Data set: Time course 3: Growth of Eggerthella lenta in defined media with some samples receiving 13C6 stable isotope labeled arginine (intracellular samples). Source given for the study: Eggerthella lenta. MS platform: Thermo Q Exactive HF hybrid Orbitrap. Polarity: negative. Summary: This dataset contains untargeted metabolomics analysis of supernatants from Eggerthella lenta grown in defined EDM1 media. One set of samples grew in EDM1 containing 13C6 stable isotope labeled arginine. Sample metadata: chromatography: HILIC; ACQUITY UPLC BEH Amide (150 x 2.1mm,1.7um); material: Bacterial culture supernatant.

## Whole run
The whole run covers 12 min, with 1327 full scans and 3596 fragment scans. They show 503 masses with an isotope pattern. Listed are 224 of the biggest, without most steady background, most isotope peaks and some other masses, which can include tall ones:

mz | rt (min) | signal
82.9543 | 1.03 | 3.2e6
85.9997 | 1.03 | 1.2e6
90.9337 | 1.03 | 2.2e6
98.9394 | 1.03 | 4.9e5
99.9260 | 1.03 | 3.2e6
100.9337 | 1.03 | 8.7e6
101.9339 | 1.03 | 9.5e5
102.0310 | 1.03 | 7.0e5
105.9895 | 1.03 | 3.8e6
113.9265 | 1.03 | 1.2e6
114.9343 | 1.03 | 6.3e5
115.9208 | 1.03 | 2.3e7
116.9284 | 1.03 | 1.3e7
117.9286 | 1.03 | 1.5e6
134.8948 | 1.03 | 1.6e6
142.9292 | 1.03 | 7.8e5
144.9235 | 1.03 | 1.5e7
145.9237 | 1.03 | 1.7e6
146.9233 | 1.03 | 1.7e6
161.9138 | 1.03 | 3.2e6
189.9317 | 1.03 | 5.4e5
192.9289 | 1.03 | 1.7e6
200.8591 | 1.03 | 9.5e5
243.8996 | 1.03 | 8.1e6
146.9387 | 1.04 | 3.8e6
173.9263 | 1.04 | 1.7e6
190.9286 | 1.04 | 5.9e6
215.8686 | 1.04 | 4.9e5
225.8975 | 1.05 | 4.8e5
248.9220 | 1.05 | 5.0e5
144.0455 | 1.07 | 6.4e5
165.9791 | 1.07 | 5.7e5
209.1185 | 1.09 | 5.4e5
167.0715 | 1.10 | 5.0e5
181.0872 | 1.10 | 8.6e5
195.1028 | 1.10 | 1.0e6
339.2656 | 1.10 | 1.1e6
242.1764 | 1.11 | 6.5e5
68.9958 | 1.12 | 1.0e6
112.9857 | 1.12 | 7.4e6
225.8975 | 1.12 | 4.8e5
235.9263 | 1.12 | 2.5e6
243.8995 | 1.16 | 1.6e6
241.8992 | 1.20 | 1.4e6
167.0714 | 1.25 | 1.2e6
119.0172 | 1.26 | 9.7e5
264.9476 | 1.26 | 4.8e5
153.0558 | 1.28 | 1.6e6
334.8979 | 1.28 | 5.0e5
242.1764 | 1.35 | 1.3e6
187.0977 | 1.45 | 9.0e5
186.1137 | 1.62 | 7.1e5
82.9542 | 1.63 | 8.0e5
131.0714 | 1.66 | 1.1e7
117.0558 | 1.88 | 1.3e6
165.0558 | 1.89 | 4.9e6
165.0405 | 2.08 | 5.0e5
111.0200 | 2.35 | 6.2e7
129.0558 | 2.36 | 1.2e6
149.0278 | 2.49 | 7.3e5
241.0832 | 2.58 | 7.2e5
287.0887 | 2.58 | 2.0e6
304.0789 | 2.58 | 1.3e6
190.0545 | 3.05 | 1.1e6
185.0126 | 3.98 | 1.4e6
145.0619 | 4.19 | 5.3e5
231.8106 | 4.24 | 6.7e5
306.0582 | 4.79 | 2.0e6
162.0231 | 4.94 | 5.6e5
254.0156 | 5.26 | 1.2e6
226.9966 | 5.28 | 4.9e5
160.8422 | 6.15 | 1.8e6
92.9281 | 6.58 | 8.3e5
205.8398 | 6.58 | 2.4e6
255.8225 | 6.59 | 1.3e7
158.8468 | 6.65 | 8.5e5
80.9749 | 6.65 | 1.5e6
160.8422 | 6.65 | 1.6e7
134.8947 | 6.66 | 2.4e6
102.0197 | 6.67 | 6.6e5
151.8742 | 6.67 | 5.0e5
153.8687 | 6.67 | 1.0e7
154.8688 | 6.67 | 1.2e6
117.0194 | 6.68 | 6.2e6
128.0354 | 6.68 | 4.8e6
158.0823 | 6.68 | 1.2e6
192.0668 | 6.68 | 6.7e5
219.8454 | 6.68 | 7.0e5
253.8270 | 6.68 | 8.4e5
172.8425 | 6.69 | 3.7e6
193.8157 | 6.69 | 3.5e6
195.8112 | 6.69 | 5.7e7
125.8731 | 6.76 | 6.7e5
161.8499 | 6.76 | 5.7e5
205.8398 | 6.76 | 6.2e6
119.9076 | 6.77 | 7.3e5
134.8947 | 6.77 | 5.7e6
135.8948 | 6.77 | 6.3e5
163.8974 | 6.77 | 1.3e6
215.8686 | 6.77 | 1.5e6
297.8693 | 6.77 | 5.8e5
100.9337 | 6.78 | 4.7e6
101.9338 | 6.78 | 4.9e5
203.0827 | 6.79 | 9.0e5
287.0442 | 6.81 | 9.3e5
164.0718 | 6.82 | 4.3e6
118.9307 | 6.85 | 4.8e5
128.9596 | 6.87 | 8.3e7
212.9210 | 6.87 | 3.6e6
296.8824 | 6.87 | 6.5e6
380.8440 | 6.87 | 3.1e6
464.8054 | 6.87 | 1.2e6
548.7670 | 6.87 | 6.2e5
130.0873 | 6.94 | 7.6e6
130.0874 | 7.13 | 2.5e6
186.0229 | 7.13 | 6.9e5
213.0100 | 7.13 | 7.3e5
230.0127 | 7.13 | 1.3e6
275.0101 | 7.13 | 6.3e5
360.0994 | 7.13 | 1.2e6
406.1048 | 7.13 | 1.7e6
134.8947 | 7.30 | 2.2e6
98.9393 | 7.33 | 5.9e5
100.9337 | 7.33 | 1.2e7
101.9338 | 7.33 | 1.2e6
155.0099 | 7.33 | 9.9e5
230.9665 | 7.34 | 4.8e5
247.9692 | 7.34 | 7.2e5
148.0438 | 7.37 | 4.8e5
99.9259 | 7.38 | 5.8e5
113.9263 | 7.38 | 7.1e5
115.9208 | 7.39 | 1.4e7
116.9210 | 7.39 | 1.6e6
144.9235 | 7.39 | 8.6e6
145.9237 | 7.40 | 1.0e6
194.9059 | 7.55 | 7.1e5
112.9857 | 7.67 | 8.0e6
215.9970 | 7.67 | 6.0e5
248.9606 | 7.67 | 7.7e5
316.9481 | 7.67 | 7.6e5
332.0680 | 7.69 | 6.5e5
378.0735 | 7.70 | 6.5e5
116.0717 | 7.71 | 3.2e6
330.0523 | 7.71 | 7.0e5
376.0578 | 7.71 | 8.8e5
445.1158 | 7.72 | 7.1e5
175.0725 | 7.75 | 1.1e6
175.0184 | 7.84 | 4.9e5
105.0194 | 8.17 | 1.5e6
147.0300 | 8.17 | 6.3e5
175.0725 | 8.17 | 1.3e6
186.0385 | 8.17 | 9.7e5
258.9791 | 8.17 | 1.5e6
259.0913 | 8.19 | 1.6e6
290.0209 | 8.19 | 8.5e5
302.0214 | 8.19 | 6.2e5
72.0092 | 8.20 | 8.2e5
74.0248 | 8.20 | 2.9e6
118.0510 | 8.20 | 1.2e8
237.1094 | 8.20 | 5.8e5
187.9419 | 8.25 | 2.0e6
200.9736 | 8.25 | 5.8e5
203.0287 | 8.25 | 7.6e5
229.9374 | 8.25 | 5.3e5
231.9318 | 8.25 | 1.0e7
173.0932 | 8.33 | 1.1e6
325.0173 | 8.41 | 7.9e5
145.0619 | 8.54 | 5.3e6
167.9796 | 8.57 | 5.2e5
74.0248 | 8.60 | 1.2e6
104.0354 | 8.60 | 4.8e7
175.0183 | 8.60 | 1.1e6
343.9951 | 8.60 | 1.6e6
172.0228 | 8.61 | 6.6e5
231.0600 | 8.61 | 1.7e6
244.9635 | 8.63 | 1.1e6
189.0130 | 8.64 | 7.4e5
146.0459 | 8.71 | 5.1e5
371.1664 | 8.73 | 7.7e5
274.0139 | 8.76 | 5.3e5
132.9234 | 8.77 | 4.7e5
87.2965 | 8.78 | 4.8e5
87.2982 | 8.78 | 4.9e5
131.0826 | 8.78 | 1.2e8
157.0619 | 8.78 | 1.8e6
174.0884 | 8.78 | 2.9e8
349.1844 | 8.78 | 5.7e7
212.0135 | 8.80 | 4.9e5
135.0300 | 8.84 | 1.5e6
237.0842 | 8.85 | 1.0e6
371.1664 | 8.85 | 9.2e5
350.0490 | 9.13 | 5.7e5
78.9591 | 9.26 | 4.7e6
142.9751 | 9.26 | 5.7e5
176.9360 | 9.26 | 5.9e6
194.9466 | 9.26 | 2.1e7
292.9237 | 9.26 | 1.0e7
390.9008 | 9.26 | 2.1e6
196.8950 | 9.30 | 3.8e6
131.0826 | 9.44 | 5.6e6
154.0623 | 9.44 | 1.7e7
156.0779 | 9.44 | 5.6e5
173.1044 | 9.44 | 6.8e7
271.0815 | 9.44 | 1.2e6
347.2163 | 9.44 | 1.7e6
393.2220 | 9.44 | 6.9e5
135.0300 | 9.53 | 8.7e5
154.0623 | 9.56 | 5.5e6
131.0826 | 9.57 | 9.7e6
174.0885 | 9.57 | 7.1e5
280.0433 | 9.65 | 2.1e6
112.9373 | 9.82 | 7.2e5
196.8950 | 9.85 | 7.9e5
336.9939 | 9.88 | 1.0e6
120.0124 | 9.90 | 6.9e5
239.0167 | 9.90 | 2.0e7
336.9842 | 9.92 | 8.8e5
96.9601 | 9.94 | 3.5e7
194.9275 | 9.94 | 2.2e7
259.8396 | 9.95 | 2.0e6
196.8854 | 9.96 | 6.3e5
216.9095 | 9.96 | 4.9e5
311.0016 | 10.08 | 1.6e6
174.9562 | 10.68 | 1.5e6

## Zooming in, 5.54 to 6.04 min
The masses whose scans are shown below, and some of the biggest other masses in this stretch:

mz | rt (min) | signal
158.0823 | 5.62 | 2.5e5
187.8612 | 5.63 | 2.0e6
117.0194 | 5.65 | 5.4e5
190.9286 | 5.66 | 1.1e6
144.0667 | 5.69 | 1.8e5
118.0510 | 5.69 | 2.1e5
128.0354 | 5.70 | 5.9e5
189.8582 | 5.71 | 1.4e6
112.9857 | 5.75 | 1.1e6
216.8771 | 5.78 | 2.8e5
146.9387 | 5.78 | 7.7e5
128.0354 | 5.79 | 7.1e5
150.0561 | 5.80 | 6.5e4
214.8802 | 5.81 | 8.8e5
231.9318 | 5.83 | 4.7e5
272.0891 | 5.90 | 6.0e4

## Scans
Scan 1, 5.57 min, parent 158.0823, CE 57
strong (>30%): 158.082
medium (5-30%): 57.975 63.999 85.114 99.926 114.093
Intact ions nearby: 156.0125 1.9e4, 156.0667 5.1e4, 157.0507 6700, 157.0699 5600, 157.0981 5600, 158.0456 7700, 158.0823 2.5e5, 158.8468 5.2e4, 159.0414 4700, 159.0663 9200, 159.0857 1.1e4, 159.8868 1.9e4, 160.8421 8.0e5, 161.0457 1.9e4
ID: C7H12NO3-; most likely C7H13NO3 as [M-H]-. No structure assigned.

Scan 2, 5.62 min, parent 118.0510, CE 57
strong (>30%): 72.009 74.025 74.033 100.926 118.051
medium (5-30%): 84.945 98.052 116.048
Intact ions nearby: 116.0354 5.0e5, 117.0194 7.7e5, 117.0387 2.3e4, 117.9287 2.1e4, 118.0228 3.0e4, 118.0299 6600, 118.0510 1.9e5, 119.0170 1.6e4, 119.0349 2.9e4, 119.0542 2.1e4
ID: Likely threonine, CC(O)C(N)C(=O)O (C4H9NO3, [M-H]-). A better scan would help confirm this. Confidence 0.84.
Candidates for C4H9NO3 [M-H]-, with the chance of each: 0.84 threonine, CC(O)C(N)C(=O)O | 0.04 2,3-dihydroxybutanamide, CC(O)C(O)C(N)=O | 0.12 other
Peak formulas, by exact mass: 74.025 = C2H4NO2- glycinate | 72.009 = C2H2NO2- (C2H6O lost)

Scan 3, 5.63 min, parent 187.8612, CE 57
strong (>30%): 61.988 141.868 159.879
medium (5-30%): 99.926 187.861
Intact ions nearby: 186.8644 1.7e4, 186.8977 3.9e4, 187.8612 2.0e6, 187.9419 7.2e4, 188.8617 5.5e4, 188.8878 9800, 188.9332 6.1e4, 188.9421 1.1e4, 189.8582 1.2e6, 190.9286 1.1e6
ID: Reads as inorganic or metal-containing ion. Confidence 0.80.

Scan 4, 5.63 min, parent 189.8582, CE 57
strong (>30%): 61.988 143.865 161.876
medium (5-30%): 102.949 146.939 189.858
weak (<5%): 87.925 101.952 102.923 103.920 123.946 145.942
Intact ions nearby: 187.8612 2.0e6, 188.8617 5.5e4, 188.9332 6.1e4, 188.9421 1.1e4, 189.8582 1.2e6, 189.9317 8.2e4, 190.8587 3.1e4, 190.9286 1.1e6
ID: Reads as inorganic or metal-containing ion. Confidence 0.80.

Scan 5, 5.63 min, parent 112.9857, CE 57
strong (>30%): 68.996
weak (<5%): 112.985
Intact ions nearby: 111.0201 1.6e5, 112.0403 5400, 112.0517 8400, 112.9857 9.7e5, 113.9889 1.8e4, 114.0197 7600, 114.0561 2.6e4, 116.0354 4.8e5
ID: Likely Trifluoroacetic acid, O=C(O)C(F)(F)F (C2HF3O2, [M-H]-). A better scan would help confirm this. Confidence 0.72.
Candidates for C2HF3O2 [M-H]-, with the chance of each: 0.72 Trifluoroacetic acid, O=C(O)C(F)(F)F | 0.28 other
Peak formulas, by exact mass: 112.985 = C2F3O2- (precursor) | 68.996 = CF3- (CO2 lost)

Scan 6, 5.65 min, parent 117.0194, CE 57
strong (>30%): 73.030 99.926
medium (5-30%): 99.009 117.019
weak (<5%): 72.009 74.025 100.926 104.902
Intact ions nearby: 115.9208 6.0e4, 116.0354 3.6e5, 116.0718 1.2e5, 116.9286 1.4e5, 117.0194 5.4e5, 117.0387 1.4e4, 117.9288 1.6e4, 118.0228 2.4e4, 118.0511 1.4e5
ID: Likely Succinic acid, O=C(O)CCC(=O)O (C4H6O4, [M-H]-). Confidence 0.75.
Candidates for C4H6O4 [M-H]-, with the chance of each: 0.75 Succinic acid, O=C(O)CCC(=O)O | 0.25 other
Peak formulas, by exact mass: 117.019 = C4H5O4- (precursor) | 99.009 = C4H3O3- (H2O lost) | 73.030 = C3H5O2- (CO2 lost)

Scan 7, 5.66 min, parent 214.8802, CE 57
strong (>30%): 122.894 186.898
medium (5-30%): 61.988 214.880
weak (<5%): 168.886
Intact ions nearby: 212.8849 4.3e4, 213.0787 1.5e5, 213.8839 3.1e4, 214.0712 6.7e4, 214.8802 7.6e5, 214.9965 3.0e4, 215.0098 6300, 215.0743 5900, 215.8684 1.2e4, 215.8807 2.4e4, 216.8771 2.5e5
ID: Reads as inorganic or metal-containing ion. Confidence 0.80.

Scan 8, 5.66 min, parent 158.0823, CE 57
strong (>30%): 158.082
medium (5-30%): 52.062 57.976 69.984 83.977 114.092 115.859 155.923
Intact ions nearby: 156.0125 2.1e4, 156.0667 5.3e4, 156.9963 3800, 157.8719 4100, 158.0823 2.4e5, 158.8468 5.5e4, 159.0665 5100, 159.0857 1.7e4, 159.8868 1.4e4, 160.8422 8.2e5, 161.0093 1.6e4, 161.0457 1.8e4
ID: Composition C7H12NO3-; not identified further. A better scan would help confirm this.

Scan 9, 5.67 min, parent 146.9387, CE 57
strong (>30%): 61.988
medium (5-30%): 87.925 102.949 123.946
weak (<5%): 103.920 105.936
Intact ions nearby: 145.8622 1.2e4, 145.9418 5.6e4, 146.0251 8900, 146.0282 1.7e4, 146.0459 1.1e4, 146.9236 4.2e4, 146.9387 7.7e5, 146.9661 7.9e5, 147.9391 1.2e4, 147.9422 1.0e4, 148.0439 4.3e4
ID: Reads as inorganic or metal-containing ion. Confidence 0.80. The spectrum may be mixed.

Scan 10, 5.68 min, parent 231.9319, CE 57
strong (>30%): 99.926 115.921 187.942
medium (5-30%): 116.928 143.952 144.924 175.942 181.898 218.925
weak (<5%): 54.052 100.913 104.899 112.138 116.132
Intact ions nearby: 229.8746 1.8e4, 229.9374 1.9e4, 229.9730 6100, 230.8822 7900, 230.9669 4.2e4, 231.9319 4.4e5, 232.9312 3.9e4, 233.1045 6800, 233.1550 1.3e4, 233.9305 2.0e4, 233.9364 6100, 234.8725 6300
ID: Reads as inorganic or metal-containing ion. Confidence 0.80.

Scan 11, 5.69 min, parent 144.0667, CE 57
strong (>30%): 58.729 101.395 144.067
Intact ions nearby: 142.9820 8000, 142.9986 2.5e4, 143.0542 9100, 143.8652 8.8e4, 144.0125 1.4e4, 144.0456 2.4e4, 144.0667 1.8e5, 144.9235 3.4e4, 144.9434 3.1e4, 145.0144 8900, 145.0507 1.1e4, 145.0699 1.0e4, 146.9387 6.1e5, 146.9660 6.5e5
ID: Tentative composition C6H10NO3-. A better scan would help confirm this.

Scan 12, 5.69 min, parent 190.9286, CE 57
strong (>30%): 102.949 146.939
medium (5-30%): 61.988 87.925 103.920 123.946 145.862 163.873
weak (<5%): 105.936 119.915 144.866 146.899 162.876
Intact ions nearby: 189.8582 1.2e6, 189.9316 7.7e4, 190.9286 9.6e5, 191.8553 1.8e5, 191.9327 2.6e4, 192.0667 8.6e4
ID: Reads as inorganic or metal-containing ion. Confidence 0.80.

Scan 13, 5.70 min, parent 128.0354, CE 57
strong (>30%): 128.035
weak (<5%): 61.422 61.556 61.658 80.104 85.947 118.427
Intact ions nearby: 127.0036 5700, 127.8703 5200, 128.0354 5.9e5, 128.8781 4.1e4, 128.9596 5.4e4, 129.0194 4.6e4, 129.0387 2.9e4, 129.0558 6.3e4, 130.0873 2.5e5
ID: Tentative composition C5H6NO3-. A better scan would help confirm this.

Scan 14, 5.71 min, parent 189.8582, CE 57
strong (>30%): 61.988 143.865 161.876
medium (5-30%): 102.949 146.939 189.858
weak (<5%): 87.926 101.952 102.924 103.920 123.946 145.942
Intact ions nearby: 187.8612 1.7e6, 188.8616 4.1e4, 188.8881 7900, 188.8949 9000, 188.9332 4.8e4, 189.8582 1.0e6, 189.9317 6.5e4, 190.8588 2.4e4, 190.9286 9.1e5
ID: Reads as inorganic or metal-containing ion. Confidence 0.80.

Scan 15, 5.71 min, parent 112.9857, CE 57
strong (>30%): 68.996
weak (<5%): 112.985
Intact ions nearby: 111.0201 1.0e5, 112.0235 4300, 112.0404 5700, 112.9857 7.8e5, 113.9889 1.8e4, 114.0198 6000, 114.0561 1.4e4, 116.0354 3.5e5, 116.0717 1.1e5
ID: Likely Trifluoroacetic acid, O=C(O)C(F)(F)F (C2HF3O2, [M-H]-). Confidence 0.72. Likely class: Carboxylic acids and derivatives. A better scan would help confirm this.
Candidates for C2HF3O2 [M-H]-, with the chance of each: 0.72 Trifluoroacetic acid, O=C(O)C(F)(F)F | 0.28 other
Peak formulas, by exact mass: 112.985 = C2F3O2- (precursor) | 68.996 = CF3- (CO2 lost)

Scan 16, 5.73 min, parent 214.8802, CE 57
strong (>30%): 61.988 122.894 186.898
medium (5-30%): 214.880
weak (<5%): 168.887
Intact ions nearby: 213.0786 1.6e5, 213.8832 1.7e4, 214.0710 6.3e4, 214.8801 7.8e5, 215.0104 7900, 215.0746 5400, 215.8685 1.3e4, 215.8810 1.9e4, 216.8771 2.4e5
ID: Reads as inorganic or metal-containing ion. Confidence 0.80.

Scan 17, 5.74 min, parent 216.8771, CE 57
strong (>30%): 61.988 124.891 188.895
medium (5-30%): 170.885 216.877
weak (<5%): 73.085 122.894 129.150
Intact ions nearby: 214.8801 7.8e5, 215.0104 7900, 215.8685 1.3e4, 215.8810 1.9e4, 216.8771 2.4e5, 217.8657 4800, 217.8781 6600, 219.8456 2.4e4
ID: Reads as inorganic or metal-containing ion. Confidence 0.80.

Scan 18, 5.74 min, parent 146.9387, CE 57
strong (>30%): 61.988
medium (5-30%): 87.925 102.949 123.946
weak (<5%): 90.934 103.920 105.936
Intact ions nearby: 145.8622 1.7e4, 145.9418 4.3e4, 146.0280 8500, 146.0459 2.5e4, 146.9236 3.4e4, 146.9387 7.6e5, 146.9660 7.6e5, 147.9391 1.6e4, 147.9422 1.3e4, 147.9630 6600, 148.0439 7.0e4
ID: Reads as inorganic or metal-containing ion. Confidence 0.80. The spectrum may be mixed.

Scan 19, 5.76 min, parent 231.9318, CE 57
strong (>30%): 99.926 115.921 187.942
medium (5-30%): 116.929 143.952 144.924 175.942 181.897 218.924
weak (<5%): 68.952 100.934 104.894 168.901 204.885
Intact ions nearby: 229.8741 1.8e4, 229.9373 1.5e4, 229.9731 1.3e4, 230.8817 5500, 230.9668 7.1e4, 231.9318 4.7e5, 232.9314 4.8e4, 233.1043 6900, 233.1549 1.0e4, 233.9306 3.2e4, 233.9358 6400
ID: Reads as inorganic or metal-containing ion. Confidence 0.80.

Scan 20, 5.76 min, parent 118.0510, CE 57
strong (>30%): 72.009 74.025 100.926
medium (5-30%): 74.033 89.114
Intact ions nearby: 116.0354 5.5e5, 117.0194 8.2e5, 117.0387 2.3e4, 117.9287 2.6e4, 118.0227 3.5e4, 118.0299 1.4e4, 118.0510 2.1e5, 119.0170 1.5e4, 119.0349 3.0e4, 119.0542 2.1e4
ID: Likely threonine, CC(O)C(N)C(=O)O (C4H9NO3, [M-H]-). Confidence 0.89.
Candidates for C4H9NO3 [M-H]-, with the chance of each: 0.89 threonine, CC(O)C(N)C(=O)O | 0.04 2,3-dihydroxybutanamide, CC(O)C(O)C(N)=O | 0.07 other
Peak formulas, by exact mass: 74.025 = C2H4NO2- glycinate | 72.009 = C2H2NO2- (C2H6O lost)

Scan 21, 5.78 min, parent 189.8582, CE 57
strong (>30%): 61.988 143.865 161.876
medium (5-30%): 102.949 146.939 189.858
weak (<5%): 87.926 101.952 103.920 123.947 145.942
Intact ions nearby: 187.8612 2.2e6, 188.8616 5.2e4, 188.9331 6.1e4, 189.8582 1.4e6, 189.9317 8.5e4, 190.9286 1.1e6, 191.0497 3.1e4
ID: Reads as inorganic or metal-containing ion. Confidence 0.80.

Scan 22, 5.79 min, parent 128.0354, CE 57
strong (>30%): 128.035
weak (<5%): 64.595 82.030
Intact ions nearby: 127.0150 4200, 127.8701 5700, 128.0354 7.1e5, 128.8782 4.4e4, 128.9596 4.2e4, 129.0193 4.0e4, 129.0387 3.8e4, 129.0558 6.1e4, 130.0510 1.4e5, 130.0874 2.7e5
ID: Composition C5H6NO3-; not identified further. A better scan would help confirm this.

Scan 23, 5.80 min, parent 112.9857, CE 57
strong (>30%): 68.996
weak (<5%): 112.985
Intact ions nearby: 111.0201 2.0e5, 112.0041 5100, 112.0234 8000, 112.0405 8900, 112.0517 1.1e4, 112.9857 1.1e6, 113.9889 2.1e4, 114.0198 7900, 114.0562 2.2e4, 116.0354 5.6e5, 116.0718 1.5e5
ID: Likely Trifluoroacetic acid, O=C(O)C(F)(F)F (C2HF3O2, [M-H]-). A better scan would help confirm this. Confidence 0.76.
Candidates for C2HF3O2 [M-H]-, with the chance of each: 0.76 Trifluoroacetic acid, O=C(O)C(F)(F)F | 0.24 other
Peak formulas, by exact mass: 112.985 = C2F3O2- (precursor) | 68.996 = CF3- (CO2 lost)

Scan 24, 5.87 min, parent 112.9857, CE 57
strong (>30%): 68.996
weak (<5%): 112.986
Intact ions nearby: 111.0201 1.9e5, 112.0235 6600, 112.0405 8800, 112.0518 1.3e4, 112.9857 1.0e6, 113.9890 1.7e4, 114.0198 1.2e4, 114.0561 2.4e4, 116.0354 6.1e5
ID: Likely Trifluoroacetic acid, O=C(O)C(F)(F)F (C2HF3O2, [M-H]-). A better scan would help confirm this. Confidence 0.70.
Candidates for C2HF3O2 [M-H]-, with the chance of each: 0.70 Trifluoroacetic acid, O=C(O)C(F)(F)F | 0.30 other
Peak formulas, by exact mass: 112.986 = C2F3O2- (precursor) | 68.996 = CF3- (CO2 lost)

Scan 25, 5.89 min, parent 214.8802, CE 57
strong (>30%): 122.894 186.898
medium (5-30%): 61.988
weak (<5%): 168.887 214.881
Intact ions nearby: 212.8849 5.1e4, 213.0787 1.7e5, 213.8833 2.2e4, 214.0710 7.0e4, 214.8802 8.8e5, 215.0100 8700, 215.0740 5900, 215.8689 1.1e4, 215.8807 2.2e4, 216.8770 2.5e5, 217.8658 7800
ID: Reads as inorganic or metal-containing ion. Confidence 0.80.

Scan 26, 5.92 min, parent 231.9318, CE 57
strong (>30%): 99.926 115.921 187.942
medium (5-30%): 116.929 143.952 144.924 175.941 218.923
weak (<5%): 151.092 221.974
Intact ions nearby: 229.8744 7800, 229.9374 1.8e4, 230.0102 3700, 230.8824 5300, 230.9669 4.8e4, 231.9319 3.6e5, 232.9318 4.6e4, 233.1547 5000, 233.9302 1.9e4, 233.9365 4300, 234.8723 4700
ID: Reads as inorganic or metal-containing ion. Confidence 0.80.

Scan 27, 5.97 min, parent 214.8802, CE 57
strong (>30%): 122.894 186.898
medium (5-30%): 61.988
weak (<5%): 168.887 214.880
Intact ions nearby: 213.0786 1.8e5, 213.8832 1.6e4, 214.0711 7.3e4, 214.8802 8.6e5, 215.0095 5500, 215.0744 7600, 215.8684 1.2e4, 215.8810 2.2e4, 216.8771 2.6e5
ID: Reads as inorganic or metal-containing ion. Confidence 0.80.

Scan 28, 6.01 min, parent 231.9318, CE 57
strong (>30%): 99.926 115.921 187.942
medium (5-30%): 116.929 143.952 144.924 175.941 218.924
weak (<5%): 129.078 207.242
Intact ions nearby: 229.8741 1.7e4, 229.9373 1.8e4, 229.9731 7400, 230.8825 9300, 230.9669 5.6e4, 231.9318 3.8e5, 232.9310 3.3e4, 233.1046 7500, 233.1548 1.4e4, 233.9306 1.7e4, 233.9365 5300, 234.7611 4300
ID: Reads as inorganic or metal-containing ion. Confidence 0.80.

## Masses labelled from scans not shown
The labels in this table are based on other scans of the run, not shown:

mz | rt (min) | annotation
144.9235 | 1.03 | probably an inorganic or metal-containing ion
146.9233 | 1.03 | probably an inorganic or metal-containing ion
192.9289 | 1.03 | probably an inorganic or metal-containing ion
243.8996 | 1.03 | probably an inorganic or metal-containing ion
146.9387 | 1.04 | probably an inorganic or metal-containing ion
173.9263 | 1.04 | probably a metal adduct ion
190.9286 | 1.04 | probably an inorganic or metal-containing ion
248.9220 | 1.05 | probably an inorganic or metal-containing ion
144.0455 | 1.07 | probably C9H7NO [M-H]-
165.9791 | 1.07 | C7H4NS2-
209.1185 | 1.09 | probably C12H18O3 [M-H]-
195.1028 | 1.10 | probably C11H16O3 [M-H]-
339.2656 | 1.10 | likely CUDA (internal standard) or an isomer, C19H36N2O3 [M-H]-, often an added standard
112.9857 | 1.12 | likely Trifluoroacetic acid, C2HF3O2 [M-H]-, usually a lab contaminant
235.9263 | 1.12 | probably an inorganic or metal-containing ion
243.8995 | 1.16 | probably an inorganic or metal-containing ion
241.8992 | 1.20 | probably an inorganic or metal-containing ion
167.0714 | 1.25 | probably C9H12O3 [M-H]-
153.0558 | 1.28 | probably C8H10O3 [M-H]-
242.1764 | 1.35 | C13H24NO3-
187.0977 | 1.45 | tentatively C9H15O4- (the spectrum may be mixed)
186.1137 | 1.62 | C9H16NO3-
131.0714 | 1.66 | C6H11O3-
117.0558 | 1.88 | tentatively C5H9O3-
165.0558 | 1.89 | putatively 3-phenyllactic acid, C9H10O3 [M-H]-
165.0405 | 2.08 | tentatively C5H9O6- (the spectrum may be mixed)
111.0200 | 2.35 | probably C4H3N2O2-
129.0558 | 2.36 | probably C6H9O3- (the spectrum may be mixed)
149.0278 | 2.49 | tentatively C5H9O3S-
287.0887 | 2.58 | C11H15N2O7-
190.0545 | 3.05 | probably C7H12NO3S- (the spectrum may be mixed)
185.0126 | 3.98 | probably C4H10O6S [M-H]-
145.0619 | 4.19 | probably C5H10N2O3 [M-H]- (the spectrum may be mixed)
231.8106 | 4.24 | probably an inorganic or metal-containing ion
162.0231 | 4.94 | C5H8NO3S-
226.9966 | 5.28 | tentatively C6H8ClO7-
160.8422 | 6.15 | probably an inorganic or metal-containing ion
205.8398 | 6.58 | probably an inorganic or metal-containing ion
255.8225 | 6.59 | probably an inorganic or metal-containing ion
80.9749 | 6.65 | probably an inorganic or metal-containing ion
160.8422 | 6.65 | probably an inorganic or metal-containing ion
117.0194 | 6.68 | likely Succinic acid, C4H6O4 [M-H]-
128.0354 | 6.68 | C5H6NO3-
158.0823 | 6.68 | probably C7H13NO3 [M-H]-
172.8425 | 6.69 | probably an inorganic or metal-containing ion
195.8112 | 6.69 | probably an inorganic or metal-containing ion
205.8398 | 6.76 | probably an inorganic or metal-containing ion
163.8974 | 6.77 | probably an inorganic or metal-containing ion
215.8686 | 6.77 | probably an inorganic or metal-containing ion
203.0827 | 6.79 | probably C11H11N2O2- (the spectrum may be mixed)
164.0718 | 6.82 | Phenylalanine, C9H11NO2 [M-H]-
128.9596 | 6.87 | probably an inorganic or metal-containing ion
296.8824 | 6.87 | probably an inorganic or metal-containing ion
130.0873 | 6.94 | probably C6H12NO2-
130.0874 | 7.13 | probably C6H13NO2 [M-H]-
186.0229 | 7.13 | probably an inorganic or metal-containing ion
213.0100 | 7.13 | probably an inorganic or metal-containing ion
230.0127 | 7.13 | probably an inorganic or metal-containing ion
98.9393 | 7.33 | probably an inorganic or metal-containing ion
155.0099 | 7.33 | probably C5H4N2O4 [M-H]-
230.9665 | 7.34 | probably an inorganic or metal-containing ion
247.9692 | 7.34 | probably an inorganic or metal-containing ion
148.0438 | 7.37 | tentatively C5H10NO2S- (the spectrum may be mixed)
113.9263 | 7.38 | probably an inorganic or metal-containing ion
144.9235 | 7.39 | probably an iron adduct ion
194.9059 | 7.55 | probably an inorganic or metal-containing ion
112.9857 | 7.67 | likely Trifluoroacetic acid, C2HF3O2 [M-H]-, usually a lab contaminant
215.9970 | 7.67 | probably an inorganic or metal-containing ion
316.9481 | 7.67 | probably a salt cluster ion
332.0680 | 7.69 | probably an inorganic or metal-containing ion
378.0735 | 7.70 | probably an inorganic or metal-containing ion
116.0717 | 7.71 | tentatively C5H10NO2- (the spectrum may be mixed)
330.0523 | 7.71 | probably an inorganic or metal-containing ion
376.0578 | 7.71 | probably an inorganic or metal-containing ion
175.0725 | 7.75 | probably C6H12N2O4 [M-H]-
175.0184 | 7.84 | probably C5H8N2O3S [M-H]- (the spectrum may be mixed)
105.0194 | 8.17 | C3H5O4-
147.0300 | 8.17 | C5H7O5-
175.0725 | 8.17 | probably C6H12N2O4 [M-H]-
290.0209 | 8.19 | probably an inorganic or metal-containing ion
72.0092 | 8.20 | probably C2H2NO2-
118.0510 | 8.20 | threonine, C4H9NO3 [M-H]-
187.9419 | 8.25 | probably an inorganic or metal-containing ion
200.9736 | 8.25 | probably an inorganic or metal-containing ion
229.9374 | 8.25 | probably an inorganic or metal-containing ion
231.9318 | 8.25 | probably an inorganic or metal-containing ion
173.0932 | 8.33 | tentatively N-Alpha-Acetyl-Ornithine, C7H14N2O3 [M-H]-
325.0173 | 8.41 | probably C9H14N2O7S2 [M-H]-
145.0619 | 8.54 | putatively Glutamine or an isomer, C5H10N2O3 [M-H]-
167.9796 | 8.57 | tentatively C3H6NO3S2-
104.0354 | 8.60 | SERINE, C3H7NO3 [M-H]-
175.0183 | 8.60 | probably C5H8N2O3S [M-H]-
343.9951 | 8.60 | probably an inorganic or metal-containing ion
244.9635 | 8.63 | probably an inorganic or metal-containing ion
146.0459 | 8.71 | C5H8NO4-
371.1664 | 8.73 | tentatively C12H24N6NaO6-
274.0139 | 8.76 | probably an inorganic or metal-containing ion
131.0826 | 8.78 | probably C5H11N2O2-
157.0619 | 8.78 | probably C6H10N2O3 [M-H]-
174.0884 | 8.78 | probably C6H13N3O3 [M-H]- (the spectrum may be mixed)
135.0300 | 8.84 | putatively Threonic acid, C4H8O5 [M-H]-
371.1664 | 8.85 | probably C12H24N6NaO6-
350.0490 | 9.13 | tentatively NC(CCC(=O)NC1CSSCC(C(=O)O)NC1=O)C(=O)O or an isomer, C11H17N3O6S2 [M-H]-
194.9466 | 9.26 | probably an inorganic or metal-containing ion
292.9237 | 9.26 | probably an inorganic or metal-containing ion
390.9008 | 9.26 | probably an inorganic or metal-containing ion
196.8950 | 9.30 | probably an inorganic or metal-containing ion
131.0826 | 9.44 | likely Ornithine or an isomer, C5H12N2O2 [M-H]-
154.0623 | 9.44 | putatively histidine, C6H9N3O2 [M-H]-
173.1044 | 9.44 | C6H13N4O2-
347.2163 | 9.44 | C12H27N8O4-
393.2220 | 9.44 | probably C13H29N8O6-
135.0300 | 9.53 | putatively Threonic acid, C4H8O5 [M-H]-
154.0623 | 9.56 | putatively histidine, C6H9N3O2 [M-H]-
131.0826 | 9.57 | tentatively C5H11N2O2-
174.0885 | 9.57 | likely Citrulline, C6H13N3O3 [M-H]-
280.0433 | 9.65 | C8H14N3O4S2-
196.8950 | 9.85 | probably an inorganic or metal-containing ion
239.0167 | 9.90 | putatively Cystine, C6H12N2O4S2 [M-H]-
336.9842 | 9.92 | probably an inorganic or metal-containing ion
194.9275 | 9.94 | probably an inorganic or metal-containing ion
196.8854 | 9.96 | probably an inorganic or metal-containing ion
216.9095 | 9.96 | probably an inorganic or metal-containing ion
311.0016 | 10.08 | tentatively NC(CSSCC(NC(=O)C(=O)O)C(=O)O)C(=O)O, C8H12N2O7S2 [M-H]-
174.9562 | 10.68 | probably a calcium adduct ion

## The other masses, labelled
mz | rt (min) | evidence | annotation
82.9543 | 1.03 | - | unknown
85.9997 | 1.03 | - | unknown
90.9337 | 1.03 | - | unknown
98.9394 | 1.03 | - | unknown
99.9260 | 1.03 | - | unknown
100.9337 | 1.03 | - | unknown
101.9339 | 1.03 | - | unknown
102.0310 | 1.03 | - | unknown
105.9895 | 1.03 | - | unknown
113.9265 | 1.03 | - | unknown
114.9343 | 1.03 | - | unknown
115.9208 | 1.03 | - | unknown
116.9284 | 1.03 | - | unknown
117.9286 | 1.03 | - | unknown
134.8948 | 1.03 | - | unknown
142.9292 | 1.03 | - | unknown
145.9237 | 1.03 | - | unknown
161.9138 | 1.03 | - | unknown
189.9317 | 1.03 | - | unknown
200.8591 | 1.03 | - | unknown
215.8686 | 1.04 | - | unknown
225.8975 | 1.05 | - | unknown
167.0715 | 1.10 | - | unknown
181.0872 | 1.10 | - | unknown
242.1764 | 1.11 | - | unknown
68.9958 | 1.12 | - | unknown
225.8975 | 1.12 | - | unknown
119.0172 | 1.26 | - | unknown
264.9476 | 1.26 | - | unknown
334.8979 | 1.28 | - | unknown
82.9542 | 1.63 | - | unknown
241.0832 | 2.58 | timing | probably [M-H]- of the molecule that gives 287.0887 (C10H14N2O5)
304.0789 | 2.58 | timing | probably [M+NO3]- of the molecule that gives 287.0887 (C10H14N2O5)
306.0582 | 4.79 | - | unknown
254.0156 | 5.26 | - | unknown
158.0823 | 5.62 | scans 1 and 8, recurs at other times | probably C7H13NO3 [M-H]- (perhaps background, or a peak's tail)
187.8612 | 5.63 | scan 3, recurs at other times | probably an inorganic or metal-containing ion (perhaps background, or a peak's tail)
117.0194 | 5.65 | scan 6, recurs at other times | likely Succinic acid, C4H6O4 [M-H]- (perhaps background, or a peak's tail)
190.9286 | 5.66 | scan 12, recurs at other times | probably an inorganic or metal-containing ion (perhaps background, or a peak's tail)
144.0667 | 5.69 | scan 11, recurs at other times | tentatively C6H10NO3- (perhaps background, or a peak's tail)
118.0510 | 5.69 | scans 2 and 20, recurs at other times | likely threonine, C4H9NO3 [M-H]- (perhaps background, or a peak's tail)
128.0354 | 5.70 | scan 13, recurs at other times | tentatively C5H6NO3- (perhaps background, or a peak's tail)
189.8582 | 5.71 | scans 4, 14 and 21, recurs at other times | probably an inorganic or metal-containing ion (perhaps background, or a peak's tail)
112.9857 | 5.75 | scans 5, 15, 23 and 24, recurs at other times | likely Trifluoroacetic acid, C2HF3O2 [M-H]-, usually a lab contaminant (perhaps background, or a peak's tail)
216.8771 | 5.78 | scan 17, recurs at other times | probably an inorganic or metal-containing ion (perhaps background, or a peak's tail)
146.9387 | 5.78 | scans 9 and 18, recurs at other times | probably an inorganic or metal-containing ion (perhaps background, or a peak's tail)
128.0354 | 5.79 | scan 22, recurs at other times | probably C5H6NO3- (perhaps background, or a peak's tail)
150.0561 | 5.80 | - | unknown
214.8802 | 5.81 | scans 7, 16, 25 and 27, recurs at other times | probably an inorganic or metal-containing ion (perhaps background, or a peak's tail)
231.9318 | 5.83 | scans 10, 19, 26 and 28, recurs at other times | probably an inorganic or metal-containing ion (perhaps background, or a peak's tail)
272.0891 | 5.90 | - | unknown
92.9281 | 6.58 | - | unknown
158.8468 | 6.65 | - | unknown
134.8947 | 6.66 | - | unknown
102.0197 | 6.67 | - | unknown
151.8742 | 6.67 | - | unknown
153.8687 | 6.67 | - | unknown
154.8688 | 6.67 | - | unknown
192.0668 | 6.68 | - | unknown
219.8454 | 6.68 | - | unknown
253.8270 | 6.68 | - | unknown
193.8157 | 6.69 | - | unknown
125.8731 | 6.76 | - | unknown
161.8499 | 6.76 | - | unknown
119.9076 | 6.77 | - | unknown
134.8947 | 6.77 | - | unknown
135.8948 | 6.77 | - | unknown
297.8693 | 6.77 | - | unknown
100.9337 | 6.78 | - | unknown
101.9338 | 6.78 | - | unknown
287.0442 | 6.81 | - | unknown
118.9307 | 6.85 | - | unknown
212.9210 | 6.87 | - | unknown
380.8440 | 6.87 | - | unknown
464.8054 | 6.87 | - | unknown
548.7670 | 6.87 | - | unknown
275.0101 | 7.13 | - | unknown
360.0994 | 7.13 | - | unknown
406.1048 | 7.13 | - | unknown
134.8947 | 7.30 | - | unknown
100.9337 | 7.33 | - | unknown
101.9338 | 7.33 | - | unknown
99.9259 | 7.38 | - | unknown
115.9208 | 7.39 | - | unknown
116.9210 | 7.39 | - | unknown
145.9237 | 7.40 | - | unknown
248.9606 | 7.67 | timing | probably [2M+Na-2H]- of the molecule that gives 112.9857 (likely Trifluoroacetic acid), usually a lab contaminant
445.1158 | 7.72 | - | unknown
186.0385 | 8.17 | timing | probably [M-H+HCOONa]- of the molecule that gives 118.0510 (threonine)
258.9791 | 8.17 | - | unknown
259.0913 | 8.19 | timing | probably [2M+Na-2H]- of the molecule that gives 118.0510 (threonine)
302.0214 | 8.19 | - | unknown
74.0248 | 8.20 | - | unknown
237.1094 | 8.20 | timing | probably [2M-H]- of the molecule that gives 118.0510 (threonine)
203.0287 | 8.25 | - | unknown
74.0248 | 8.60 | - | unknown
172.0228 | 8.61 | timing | probably [M-H+HCOONa]- of the molecule that gives 104.0354 (SERINE)
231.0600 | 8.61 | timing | probably [2M+Na-2H]- of the molecule that gives 104.0354 (SERINE)
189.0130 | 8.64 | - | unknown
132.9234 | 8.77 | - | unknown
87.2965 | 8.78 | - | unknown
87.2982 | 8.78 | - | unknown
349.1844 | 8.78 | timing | probably [2M-H]- of the molecule that gives 174.0884 (C6H13N3O3)
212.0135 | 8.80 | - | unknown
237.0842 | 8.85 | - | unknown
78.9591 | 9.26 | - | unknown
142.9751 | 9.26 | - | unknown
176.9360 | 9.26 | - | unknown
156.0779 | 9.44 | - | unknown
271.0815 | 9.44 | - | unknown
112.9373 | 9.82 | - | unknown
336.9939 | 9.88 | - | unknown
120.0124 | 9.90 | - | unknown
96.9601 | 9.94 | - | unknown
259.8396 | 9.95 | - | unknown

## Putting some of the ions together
- At 2.58 min, 3 masses probably come from one molecule, C10H14N2O5: 287.0887 [M+HCOO]-, 241.0832 [M-H]- and 304.0789 [M+NO3]-.
- At 7.67 min, 2 masses probably come from one molecule, likely Trifluoroacetic acid (C2HF3O2), usually a lab contaminant: 112.9857 [M-H]- and 248.9606 [2M+Na-2H]-.
- At 8.20 min, 4 masses probably come from one molecule, threonine (C4H9NO3): 118.0510 [M-H]-, 186.0385 [M-H+HCOONa]-, 237.1094 [2M-H]- and 259.0913 [2M+Na-2H]-.
- At 8.60 min, 3 masses probably come from one molecule, SERINE (C3H7NO3): 104.0354 [M-H]-, 172.0228 [M-H+HCOONa]- and 231.0600 [2M+Na-2H]-.
- At 8.78 min, 2 masses probably come from one molecule, C6H13N3O3: 174.0884 [M-H]- and 349.1844 [2M-H]-.